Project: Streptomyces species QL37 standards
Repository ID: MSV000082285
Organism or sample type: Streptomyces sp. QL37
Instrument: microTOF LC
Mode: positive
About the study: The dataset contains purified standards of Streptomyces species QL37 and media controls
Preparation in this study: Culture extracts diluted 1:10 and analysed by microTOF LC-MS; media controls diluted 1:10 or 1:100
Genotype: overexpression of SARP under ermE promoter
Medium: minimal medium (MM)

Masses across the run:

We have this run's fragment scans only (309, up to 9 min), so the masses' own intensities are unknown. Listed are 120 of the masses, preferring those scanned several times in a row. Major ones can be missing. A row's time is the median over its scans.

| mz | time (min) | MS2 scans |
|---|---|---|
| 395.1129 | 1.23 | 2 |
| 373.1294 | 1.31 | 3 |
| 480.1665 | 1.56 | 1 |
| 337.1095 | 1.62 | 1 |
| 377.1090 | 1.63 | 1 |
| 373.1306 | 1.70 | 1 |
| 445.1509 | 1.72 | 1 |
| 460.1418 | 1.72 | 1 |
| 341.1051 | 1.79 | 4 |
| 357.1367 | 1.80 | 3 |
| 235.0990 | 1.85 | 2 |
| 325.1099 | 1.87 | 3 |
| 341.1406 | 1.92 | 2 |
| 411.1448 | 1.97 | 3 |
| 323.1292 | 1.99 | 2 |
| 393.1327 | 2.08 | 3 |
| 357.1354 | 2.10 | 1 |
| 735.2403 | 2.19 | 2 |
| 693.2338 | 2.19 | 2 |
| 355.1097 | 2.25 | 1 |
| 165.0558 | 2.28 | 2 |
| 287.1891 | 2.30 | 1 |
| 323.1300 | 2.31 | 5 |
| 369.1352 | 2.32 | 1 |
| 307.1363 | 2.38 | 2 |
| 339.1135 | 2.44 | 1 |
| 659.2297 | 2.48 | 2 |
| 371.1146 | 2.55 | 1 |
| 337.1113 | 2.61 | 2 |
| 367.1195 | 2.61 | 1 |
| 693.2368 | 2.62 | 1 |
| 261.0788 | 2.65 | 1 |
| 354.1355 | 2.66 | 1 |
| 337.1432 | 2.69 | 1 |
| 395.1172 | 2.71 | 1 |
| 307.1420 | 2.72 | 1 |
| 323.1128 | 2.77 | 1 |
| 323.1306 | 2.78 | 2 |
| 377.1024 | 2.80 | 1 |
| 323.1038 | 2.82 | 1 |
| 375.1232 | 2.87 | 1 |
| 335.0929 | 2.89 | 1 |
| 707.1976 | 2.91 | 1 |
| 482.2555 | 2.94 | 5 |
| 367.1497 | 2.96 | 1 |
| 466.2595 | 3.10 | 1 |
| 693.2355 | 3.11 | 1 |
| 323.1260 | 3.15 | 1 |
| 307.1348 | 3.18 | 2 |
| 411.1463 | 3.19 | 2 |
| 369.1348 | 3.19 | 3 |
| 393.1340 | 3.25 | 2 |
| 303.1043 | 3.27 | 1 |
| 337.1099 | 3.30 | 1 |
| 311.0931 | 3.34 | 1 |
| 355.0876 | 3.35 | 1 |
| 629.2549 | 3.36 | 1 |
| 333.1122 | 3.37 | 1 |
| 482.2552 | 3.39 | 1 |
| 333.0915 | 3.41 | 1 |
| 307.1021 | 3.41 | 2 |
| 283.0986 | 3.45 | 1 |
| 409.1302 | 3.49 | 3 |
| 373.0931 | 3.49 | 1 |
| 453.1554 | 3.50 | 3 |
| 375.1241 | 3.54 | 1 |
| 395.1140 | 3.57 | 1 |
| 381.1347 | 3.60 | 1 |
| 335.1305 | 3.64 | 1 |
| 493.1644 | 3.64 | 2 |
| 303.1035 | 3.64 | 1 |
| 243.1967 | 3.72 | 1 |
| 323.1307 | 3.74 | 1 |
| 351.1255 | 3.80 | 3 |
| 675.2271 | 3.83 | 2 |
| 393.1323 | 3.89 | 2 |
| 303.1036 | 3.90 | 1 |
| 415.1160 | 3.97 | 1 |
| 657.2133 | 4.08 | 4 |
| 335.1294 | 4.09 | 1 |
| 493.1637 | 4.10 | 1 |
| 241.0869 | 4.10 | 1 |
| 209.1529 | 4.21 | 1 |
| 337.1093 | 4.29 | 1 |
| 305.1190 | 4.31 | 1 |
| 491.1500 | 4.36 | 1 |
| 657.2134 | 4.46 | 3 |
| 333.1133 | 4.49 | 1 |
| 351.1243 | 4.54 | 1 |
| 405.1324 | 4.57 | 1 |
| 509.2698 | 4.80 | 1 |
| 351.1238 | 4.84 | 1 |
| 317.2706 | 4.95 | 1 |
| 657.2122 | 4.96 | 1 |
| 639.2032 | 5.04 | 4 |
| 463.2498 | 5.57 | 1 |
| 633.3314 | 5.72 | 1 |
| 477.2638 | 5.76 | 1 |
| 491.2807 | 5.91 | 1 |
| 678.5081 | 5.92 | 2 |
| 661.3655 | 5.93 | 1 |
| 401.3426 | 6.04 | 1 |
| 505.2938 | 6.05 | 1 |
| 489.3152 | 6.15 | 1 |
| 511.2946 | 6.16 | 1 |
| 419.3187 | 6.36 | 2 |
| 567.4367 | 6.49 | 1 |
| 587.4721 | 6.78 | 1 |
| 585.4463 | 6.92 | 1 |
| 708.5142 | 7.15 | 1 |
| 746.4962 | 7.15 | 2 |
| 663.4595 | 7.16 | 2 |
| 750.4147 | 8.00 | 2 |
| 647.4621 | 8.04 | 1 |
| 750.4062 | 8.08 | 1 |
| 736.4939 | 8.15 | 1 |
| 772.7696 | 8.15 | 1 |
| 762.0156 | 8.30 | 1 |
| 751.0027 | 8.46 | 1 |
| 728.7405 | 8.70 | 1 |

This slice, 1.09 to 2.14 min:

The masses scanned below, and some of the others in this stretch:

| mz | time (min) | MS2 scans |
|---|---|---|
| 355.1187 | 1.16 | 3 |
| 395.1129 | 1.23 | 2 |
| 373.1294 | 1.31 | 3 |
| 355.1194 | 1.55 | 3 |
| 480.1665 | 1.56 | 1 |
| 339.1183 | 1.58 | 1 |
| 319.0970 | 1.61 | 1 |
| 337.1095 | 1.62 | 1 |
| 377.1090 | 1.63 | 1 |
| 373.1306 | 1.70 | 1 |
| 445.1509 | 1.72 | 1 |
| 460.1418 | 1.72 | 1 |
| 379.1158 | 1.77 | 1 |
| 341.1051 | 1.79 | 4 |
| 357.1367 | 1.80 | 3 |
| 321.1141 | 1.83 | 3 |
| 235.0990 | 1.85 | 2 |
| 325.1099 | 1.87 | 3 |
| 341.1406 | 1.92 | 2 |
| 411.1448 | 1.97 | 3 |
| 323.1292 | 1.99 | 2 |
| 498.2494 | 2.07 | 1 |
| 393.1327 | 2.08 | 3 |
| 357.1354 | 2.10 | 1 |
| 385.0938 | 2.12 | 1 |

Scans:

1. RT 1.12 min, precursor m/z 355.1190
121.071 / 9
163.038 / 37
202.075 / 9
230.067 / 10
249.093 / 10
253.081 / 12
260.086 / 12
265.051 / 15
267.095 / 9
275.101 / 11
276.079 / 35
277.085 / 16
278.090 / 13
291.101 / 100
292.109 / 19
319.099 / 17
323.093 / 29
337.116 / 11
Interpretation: Ion formula C20H19O6+; adduct and structure open.
Assigned peaks: 323.093 = C19H15O5+ loss of CH4O; 319.099 = C20H15O4+ loss of 2 H2O; 265.051 = C16H9O4+ loss of C4H10O2; 249.093 = C17H13O2+; 163.038 = C9H7O3+

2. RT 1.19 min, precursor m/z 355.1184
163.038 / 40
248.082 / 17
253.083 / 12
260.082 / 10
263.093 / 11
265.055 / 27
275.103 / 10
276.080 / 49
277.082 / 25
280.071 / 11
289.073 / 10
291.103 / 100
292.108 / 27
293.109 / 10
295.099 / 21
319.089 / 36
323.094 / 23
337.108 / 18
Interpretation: Likely formula C20H18O6 ([M+H]+, ion C20H19O6+).
Assigned peaks: 337.108 = C20H17O5+ loss of H2O; 323.094 = C19H15O5+ loss of CH4O; 295.099 = C18H15O4+ loss of C2H4O2; 289.073 = C15H13O6+ loss of C5H6; 263.093 = C14H15O5+ loss of C6H4O; 253.083 = C16H13O3+; 163.038 = C9H7O3+
Ranked candidates for C20H18O6 [M+H]+: COc1cccc2c1C(O)C13C=CC4=C(C(=O)CC(C)(O)C4)C1(O3)C2=O 0.15; COc1cccc2c1C(c1ccc3c(c1O)C(=O)CC(C)C3O)OC2=O 0.13; COc1cccc2c1C(O)C13C=CC4=C(C(=O)CC(C)C4O)C1(O3)C2=O 0.06; Donghaecyclinone C, COc1cccc2c1C(=O)OC2c1c(O)ccc2c1C(=O)CC(C)C2O 0.05; not listed 0.61

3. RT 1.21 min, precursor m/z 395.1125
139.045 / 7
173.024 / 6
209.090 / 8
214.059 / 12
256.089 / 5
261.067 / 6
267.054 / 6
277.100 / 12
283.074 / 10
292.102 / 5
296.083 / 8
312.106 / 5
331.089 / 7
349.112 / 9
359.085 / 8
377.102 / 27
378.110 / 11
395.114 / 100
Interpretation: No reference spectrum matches. Tentative formulas, best first: C19H19F3N2O2P+, score 0.30. Mass differences fit H2O to 377.102.

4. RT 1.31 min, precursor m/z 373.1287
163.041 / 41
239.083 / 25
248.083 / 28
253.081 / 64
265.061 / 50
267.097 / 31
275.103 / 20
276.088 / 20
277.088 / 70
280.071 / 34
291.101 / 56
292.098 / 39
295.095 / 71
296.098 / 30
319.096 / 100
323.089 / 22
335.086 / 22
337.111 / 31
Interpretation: Likely formula C20H20O7 ([M+H]+, ion C20H21O7+). This scan alone may not settle the call.
Assigned peaks: 337.111 = C20H17O5+ loss of 2 H2O; 323.089 = C19H15O5+; 319.096 = C20H15O4+ loss of 3 H2O; 295.095 = C18H15O4+ loss of C2H6O3; 277.088 = C18H13O3+; 275.103 = C19H15O2+; 239.083 = C19H11+; 163.041 = C9H7O3+
Ranked candidates for C20H20O7 [M+H]+: Spectomycin A1, COC(=CC(=O)O)C1c2cc3cccc(OC)c3c(O)c2C(=O)CC1(C)O 0.13; not listed 0.87

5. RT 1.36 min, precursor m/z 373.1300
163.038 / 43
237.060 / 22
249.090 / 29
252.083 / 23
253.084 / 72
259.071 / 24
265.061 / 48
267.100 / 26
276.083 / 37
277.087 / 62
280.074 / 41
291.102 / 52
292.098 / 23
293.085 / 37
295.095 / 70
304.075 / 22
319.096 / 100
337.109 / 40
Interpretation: Likely formula C20H20O7 ([M+H]+, ion C20H21O7+).
Assigned peaks: 337.109 = C20H17O5+ loss of 2 H2O; 319.096 = C20H15O4+ loss of 3 H2O; 295.095 = C18H15O4+ loss of C2H6O3; 277.087 = C18H13O3+; 267.100 = C17H15O3+; 253.084 = C16H13O3+; 249.090 = C17H13O2+; 163.038 = C9H7O3+
Ranked candidates for C20H20O7 [M+H]+: Spectomycin A1, COC(=CC(=O)O)C1c2cc3cccc(OC)c3c(O)c2C(=O)CC1(C)O 0.18; not listed 0.82

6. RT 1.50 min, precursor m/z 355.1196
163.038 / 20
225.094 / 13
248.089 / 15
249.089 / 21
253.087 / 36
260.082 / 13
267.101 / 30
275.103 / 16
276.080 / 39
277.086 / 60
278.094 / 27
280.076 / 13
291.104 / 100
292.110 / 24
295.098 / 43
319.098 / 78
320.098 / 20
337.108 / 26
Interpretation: Likely formula C20H18O6 ([M+H]+, ion C20H19O6+).
Assigned peaks: 337.108 = C20H17O5+ loss of H2O; 319.098 = C20H15O4+ loss of 2 H2O; 295.098 = C18H15O4+ loss of C2H4O2; 277.086 = C18H13O3+ loss of C2H6O3; 267.101 = C17H15O3+ loss of C3H4O3; 253.087 = C16H13O3+; 249.089 = C17H13O2+; 163.038 = C9H7O3+

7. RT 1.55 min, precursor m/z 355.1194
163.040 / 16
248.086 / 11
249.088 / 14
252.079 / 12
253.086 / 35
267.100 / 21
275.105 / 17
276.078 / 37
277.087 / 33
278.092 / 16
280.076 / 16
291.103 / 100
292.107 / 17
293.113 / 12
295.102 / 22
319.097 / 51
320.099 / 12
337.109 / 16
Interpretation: Likely formula C20H18O6 ([M+H]+, ion C20H19O6+).
Assigned peaks: 337.109 = C20H17O5+ loss of H2O; 319.097 = C20H15O4+ loss of 2 H2O; 277.087 = C18H13O3+ loss of C2H6O3; 275.105 = C19H15O2+ loss of CH4O4; 267.100 = C17H15O3+ loss of C3H4O3; 253.086 = C16H13O3+; 249.088 = C17H13O2+; 163.040 = C9H7O3+

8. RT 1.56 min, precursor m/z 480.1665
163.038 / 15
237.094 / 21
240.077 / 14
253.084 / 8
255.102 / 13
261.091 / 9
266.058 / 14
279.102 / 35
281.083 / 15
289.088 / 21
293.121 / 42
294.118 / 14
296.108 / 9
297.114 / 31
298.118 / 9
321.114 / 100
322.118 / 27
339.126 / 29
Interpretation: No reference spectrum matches. Tentative formulas, best first: C26H26NO8+, score 0.16.

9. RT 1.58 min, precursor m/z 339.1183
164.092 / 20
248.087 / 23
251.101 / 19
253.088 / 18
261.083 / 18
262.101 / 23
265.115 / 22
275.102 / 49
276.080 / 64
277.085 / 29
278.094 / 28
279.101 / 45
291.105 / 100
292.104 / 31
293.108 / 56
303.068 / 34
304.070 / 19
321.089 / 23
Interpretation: Ion formula probably C20H17O5+. What was isolated is the M+2 isotope of that ion.

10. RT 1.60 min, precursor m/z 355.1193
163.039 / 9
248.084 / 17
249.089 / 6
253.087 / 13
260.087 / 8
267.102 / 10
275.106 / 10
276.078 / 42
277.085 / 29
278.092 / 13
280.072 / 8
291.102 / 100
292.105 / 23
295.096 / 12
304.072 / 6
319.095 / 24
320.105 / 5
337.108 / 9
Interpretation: Likely formula C20H18O6 ([M+H]+, ion C20H19O6+).
Assigned peaks: 337.108 = C20H17O5+ loss of H2O; 319.095 = C20H15O4+ loss of 2 H2O; 295.096 = C18H15O4+ loss of C2H4O2; 277.085 = C18H13O3+ loss of C2H6O3; 275.106 = C19H15O2+ loss of CH4O4; 267.102 = C17H15O3+ loss of C3H4O3; 253.087 = C16H13O3+; 163.039 = C9H7O3+

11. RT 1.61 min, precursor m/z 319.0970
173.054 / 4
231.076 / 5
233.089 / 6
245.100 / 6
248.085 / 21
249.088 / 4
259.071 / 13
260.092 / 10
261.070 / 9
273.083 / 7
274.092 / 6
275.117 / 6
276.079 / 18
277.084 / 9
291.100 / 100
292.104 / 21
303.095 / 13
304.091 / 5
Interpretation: Ion formula C20H15O4+; adduct and structure open. Another ion of the same compound would help confirm this.
Assigned peaks: 277.084 = C18H13O3+ loss of C2H2O

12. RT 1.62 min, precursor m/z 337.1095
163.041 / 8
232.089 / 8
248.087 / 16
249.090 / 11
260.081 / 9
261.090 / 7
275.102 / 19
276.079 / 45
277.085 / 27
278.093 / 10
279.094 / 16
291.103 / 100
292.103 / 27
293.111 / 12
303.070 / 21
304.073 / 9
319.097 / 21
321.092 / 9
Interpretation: Likely formula C20H16O5 ([M+H]+, ion C20H17O5+).
Assigned peaks: 319.097 = C20H15O4+ loss of H2O; 277.085 = C18H13O3+ loss of C2H4O2; 261.090 = C18H13O2+ loss of C2H4O3; 249.090 = C17H13O2+ loss of C3H4O3
Ranked candidates for C20H16O5 [M+H]+: COc1cccc2c1C(=O)c1ccc3c(c1C2=O)C(=O)CC(C)(O)C3 0.12; Fujianmycin B, COc1cccc2c1C(=O)c1ccc3c(c1C2=O)C(=O)CC(C)C3O 0.09; not listed 0.79

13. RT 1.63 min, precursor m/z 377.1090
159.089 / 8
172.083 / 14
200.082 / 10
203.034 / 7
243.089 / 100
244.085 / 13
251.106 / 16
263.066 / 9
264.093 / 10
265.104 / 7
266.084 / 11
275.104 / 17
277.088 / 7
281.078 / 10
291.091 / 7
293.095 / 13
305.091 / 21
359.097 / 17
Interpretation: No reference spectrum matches. Tentative formulas, best first: C18H19FN2O4P+, score 0.38. Mass differences fit H2O to 359.097.

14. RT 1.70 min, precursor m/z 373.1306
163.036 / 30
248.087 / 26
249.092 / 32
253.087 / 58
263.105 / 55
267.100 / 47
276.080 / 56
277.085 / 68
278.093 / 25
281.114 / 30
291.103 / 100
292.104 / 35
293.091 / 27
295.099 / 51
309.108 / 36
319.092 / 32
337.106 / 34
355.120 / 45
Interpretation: Likely formula C20H20O7 ([M+H]+, ion C20H21O7+).
Assigned peaks: 355.120 = C20H19O6+ loss of H2O; 337.106 = C20H17O5+ loss of 2 H2O; 295.099 = C18H15O4+ loss of C2H6O3; 281.114 = C18H17O3+ loss of C2H4O4; 277.085 = C18H13O3+; 267.100 = C17H15O3+; 263.105 = C18H15O2+; 253.087 = C16H13O3+; 249.092 = C17H13O2+

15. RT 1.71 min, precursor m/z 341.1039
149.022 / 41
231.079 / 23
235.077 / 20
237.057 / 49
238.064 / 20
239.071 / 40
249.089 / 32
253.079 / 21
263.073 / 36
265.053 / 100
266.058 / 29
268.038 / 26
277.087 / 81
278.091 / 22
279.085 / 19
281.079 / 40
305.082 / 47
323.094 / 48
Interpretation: Likely formula C19H16O6 ([M+H]+, ion C19H17O6+).
Assigned peaks: 323.094 = C19H15O5+ loss of H2O; 305.082 = C19H13O4+ loss of 2 H2O; 281.079 = C17H13O4+ loss of C2H4O2; 277.087 = C18H13O3+ loss of CH2O2 + H2O; 263.073 = C17H11O3+ loss of C2H6O3; 249.089 = C17H13O2+ loss of C2H4O4; 239.071 = C15H11O3+; 237.057 = C15H9O3+; 235.077 = C16H11O2+; 231.079 = C17H11O+; 149.022 = C8H5O3+

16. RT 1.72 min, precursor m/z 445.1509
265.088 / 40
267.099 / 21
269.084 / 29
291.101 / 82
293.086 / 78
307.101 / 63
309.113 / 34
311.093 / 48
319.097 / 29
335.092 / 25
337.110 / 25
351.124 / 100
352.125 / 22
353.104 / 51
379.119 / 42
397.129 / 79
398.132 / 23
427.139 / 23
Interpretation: Ion formula probably C23H25O9+.
Assigned peaks: 427.139 = C23H23O8+ loss of H2O; 397.129 = C22H21O7+ loss of CH4O2; 379.119 = C22H19O6+; 353.104 = C20H17O6+ loss of C3H8O3; 351.124 = C21H19O5+ loss of C2H6O4; 337.110 = C20H17O5+; 335.092 = C20H15O5+; 319.097 = C20H15O4+; 311.093 = C18H15O5+; 309.113 = C19H17O4+; 307.101 = C12H19O9+; 293.086 = C11H17O9+; 269.084 = C9H17O9+; 267.099 = C17H15O3+; 265.088 = C17H13O3+
Ranked candidates for C23H24O9 [M+H]+: COc1ccc(C2=C(c3cc(OC)c(OC)c(OC)c3)C(=O)C(O)C2)cc1OCC(=O)O 0.32; not listed 0.68

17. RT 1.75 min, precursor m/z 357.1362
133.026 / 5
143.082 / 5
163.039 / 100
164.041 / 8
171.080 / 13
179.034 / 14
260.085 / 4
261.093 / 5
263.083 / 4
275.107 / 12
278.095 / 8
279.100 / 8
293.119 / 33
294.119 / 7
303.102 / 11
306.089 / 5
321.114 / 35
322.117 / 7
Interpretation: Likely formula C20H20O6 ([M+H]+, ion C20H21O6+).
Assigned peaks: 321.114 = C20H17O4+ loss of 2 H2O; 303.102 = C20H15O3+ loss of 3 H2O; 293.119 = C19H17O3+ loss of CH2O2 + H2O; 279.100 = C18H15O3+ loss of C2H6O3; 275.107 = C19H15O2+; 261.093 = C18H13O2+; 179.034 = C9H7O4+; 171.080 = C12H11O+; 163.039 = C9H7O3+; 133.026 = C8H5O2+

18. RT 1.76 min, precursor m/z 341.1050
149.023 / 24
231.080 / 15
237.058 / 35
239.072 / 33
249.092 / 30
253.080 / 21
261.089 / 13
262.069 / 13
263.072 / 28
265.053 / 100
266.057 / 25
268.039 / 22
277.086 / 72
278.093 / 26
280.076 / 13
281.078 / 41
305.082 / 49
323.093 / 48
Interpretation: Likely formula C19H16O6 ([M+H]+, ion C19H17O6+).
Assigned peaks: 323.093 = C19H15O5+ loss of H2O; 305.082 = C19H13O4+ loss of 2 H2O; 281.078 = C17H13O4+ loss of C2H4O2; 277.086 = C18H13O3+ loss of CH2O2 + H2O; 263.072 = C17H11O3+ loss of C2H6O3; 261.089 = C18H13O2+ loss of CH4O4; 249.092 = C17H13O2+ loss of C2H4O4; 239.072 = C15H11O3+; 231.080 = C17H11O+; 149.023 = C8H5O3+

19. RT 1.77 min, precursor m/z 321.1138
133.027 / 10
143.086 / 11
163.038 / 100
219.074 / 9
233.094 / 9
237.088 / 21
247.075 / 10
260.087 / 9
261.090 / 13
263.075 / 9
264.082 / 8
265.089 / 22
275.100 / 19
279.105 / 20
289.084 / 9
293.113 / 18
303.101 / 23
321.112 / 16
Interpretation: Ion formula probably C20H17O4+.
Assigned peaks: 321.112 = C20H17O4+ (precursor); 303.101 = C20H15O3+ loss of H2O; 289.084 = C19H13O3+ loss of CH4O; 265.089 = C17H13O3+ loss of C3H4O; 261.090 = C18H13O2+ loss of C2H4O2; 247.075 = C17H11O2+ loss of C3H6O2; 233.094 = C17H13O+ loss of C3H4O3; 163.038 = C9H7O3+; 143.086 = C11H11+; 133.027 = C8H5O2+

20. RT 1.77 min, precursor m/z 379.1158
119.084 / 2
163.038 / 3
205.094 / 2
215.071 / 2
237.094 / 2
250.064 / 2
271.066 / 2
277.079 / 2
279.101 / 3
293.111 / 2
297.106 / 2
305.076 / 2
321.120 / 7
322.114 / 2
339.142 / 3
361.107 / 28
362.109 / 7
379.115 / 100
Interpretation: Comes out with scan 17, and the two masses fit one molecule, C20H20O6, as [M+H]+ there and [M+Na]+ here. So this ion is probably C20H20NaO6+.
Assigned peaks: 379.115 = C20H20NaO6+ (precursor); 361.107 = C20H18NaO5+ loss of H2O; 305.076 = C17H14NaO4+ loss of C3H6O2; 297.106 = C16H18NaO4+ loss of C4H2O2; 215.071 = C13H11O3+

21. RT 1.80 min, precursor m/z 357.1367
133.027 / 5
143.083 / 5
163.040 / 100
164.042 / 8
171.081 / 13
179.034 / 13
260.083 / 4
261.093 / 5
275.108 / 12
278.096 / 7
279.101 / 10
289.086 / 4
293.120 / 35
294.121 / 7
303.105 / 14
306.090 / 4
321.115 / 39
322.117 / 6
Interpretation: Likely formula C20H20O6 ([M+H]+, ion C20H21O6+).
Assigned peaks: 321.115 = C20H17O4+ loss of 2 H2O; 303.105 = C20H15O3+ loss of 3 H2O; 293.120 = C19H17O3+ loss of CH2O2 + H2O; 289.086 = C19H13O3+; 279.101 = C18H15O3+ loss of C2H6O3; 275.108 = C19H15O2+; 261.093 = C18H13O2+; 179.034 = C9H7O4+; 171.081 = C12H11O+; 163.040 = C9H7O3+; 133.027 = C8H5O2+

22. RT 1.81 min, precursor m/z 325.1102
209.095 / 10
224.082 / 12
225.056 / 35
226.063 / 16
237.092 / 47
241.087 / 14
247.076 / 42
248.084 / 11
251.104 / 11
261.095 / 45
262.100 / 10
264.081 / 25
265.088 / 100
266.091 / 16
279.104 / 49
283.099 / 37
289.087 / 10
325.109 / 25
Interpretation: Likely formula C19H16O5 ([M+H]+, ion C19H17O5+).
Assigned peaks: 325.109 = C19H17O5+ (precursor); 289.087 = C19H13O3+ loss of 2 H2O; 283.099 = C17H15O4+ loss of C2H2O; 279.104 = C18H15O3+ loss of CH2O2; 265.088 = C17H13O3+ loss of C2H4O2; 251.104 = C17H15O2+ loss of C2H2O3; 247.076 = C17H11O2+ loss of C2H6O3; 241.087 = C15H13O3+ loss of C4H4O2; 237.092 = C16H13O2+ loss of C3H4O3; 225.056 = C14H9O3+; 209.095 = C15H13O+

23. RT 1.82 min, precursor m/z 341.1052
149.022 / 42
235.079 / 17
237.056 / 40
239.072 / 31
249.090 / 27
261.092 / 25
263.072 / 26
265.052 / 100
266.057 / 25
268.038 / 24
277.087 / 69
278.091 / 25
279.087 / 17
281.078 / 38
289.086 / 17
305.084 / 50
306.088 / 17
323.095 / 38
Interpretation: Likely formula C19H16O6 ([M+H]+, ion C19H17O6+).
Assigned peaks: 323.095 = C19H15O5+ loss of H2O; 305.084 = C19H13O4+ loss of 2 H2O; 281.078 = C17H13O4+ loss of C2H4O2; 277.087 = C18H13O3+ loss of CH2O2 + H2O; 265.052 = C16H9O4+ loss of C3H8O2; 263.072 = C17H11O3+ loss of C2H6O3; 261.092 = C18H13O2+ loss of CH4O4; 249.090 = C17H13O2+ loss of C2H4O4; 239.072 = C15H11O3+; 237.056 = C15H9O3+; 149.022 = C8H5O3+

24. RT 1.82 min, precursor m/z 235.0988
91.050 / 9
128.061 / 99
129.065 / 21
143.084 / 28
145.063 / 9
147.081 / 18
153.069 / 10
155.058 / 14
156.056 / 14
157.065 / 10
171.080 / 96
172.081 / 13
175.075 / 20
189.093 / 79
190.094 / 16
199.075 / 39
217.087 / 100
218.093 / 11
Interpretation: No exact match. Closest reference: Dihydrocitrinone, Cc1c(O)c(C(=O)O)c(O)c2c1C(C)C(C)OC2=O ([M+H]+ 267.0863), shifted by -31.9898 (-O2). Likely C13H14O4, observed as [M+H]+. Treat the relationship as a lead only.
Assigned peaks: 217.087 = C13H13O3+ loss of H2O; 199.075 = C13H11O2+ loss of 2 H2O; 175.075 = C11H11O2+ loss of C2H4O2; 171.080 = C12H11O+ loss of CH2O2 + H2O; 157.065 = C11H9O+ loss of C2H6O3; 147.081 = C10H11O+ loss of C3H4O3; 143.084 = C11H11+ loss of C2H4O4

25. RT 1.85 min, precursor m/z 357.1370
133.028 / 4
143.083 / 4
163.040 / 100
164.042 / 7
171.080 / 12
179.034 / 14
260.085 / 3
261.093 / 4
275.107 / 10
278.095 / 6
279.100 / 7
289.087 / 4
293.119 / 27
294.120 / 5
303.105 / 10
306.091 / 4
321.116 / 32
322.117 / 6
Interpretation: Likely formula C20H20O6 ([M+H]+, ion C20H21O6+).
Assigned peaks: 321.116 = C20H17O4+ loss of 2 H2O; 303.105 = C20H15O3+ loss of 3 H2O; 293.119 = C19H17O3+ loss of CH2O2 + H2O; 279.100 = C18H15O3+ loss of C2H6O3; 275.107 = C19H15O2+; 179.034 = C9H7O4+; 171.080 = C12H11O+; 163.040 = C9H7O3+

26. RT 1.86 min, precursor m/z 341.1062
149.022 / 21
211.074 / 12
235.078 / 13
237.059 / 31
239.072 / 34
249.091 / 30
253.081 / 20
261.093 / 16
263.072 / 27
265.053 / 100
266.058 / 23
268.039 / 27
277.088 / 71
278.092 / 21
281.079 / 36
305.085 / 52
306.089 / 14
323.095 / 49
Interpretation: Likely formula C19H16O6 ([M+H]+, ion C19H17O6+).
Assigned peaks: 323.095 = C19H15O5+ loss of H2O; 281.079 = C17H13O4+ loss of C2H4O2; 277.088 = C18H13O3+ loss of CH2O2 + H2O; 263.072 = C17H11O3+ loss of C2H6O3; 261.093 = C18H13O2+ loss of CH4O4; 249.091 = C17H13O2+ loss of C2H4O4; 239.072 = C15H11O3+; 235.078 = C16H11O2+; 211.074 = C14H11O2+; 149.022 = C8H5O3+

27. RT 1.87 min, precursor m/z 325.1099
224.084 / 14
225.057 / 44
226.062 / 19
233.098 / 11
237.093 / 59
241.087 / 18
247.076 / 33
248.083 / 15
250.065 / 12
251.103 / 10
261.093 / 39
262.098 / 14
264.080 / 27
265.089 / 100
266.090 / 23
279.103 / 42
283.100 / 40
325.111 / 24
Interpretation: Ion formula C19H17O5+; adduct and structure open.
Assigned peaks: 283.100 = C17H15O4+ loss of C2H2O; 279.103 = C18H15O3+ loss of CH2O2; 265.089 = C17H13O3+ loss of C2H4O2; 261.093 = C18H13O2+ loss of CH2O2 + H2O; 247.076 = C17H11O2+ loss of C2H6O3; 241.087 = C15H13O3+ loss of C4H4O2; 237.093 = C16H13O2+ loss of C3H4O3; 233.098 = C17H13O+ loss of C2H4O4; 225.057 = C14H9O3+

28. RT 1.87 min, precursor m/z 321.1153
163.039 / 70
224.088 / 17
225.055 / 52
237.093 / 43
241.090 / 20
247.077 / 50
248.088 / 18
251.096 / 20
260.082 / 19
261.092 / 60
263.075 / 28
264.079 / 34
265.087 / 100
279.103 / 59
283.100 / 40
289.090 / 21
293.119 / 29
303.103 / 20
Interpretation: Ion formula probably C20H17O4+. May be an in-source fragment.
Assigned peaks: 303.103 = C20H15O3+ loss of H2O; 293.119 = C19H17O3+ loss of CO; 279.103 = C18H15O3+ loss of C2H2O; 265.087 = C17H13O3+ loss of C3H4O; 261.092 = C18H13O2+ loss of C2H4O2; 247.077 = C17H11O2+ loss of C3H6O2; 237.093 = C16H13O2+ loss of C4H4O2; 225.055 = C14H9O3+ loss of C6H8O; 163.039 = C9H7O3+

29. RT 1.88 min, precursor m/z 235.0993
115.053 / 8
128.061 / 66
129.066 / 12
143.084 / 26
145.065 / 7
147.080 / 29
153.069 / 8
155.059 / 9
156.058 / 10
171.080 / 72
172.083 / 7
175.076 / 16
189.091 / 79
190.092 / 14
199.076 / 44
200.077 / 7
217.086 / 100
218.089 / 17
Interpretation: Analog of Dihydrocitrinone (Cc1c(O)c(C(=O)O)c(O)c2c1C(C)C(C)OC2=O); mass difference -31.9898, -O2. Ion C13H15O4+, neutral C13H14O4. Treat the relationship as a lead only.
Assigned peaks: 217.086 = C13H13O3+ loss of H2O; 199.076 = C13H11O2+ loss of 2 H2O; 189.091 = C12H13O2+ loss of CH2O2; 175.076 = C11H11O2+ loss of C2H4O2; 171.080 = C12H11O+ loss of CH2O2 + H2O; 147.080 = C10H11O+ loss of C3H4O3; 143.084 = C11H11+ loss of C2H4O4; 115.053 = C9H7+

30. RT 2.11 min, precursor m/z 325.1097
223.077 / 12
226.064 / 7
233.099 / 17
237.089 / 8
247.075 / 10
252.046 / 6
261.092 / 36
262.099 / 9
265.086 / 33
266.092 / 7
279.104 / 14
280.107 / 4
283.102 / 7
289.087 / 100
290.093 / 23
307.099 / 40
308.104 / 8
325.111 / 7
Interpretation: Ion formula C19H17O5+; adduct and structure open.
Assigned peaks: 307.099 = C19H15O4+ loss of H2O; 289.087 = C19H13O3+ loss of 2 H2O; 279.104 = C18H15O3+ loss of CH2O2; 265.086 = C17H13O3+ loss of C2H4O2; 261.092 = C18H13O2+ loss of CH2O2 + H2O; 247.075 = C17H11O2+ loss of C2H6O3; 237.089 = C16H13O2+ loss of C3H4O3; 233.099 = C17H13O+ loss of C2H4O4; 223.077 = C15H11O2+

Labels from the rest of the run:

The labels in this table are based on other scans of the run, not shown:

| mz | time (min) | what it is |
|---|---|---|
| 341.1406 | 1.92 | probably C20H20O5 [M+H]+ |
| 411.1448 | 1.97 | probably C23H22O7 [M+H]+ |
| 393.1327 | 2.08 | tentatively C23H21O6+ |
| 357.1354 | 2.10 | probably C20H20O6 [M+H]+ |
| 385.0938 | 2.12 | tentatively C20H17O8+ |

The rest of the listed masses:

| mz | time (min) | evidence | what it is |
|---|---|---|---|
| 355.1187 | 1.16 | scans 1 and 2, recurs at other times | probably C20H18O6 [M+H]+ (perhaps background, or a peak's tail) |
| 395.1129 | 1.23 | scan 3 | unknown |
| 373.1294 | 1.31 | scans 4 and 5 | probably C20H20O7 [M+H]+ |
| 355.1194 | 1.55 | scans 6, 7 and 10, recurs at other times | probably C20H18O6 [M+H]+ (perhaps background, or a peak's tail) |
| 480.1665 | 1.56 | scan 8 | unknown |
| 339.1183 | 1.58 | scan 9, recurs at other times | perhaps an isotope peak of C20H17O5+ (perhaps background, or a peak's tail) |
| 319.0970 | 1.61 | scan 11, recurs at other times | probably C20H15O4+ (perhaps background, or a peak's tail) |
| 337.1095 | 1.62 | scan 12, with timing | probably [M+H-2H2O]+ of the molecule that gives 373.1306 (C20H20O7) |
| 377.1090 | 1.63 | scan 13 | unknown |
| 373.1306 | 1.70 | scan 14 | probably C20H20O7 [M+H]+ |
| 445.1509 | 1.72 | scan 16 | tentatively C23H25O9+ |
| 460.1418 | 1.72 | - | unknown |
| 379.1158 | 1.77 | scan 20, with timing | probably [M+Na]+ of the molecule that gives 357.1367 (C20H20O6) |
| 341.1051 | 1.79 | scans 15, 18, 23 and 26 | probably C19H16O6 [M+H]+ |
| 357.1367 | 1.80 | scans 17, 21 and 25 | probably C20H20O6 [M+H]+ |
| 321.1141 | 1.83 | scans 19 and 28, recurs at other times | tentatively C20H17O4+ (perhaps background, or a peak's tail) |
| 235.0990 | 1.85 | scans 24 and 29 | probably C13H14O4 [M+H]+ |
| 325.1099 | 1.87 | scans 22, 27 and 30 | probably C19H16O5 [M+H]+ |
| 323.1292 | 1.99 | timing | probably [M+H-H2O]+ of the molecule that gives 341.1406 (C20H20O5) |
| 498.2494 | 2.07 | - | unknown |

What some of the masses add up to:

- At 1.70 min, 2 masses probably come from one molecule, C20H20O7: 373.1306 [M+H]+ and 337.1095 [M+H-2H2O]+.
- At 1.80 min, 2 masses probably come from one molecule, C20H20O6: 357.1367 [M+H]+ and 379.1158 [M+Na]+.
- At 1.92 min, 2 masses probably come from one molecule, C20H20O5: 341.1406 [M+H]+ and 323.1292 [M+H-H2O]+.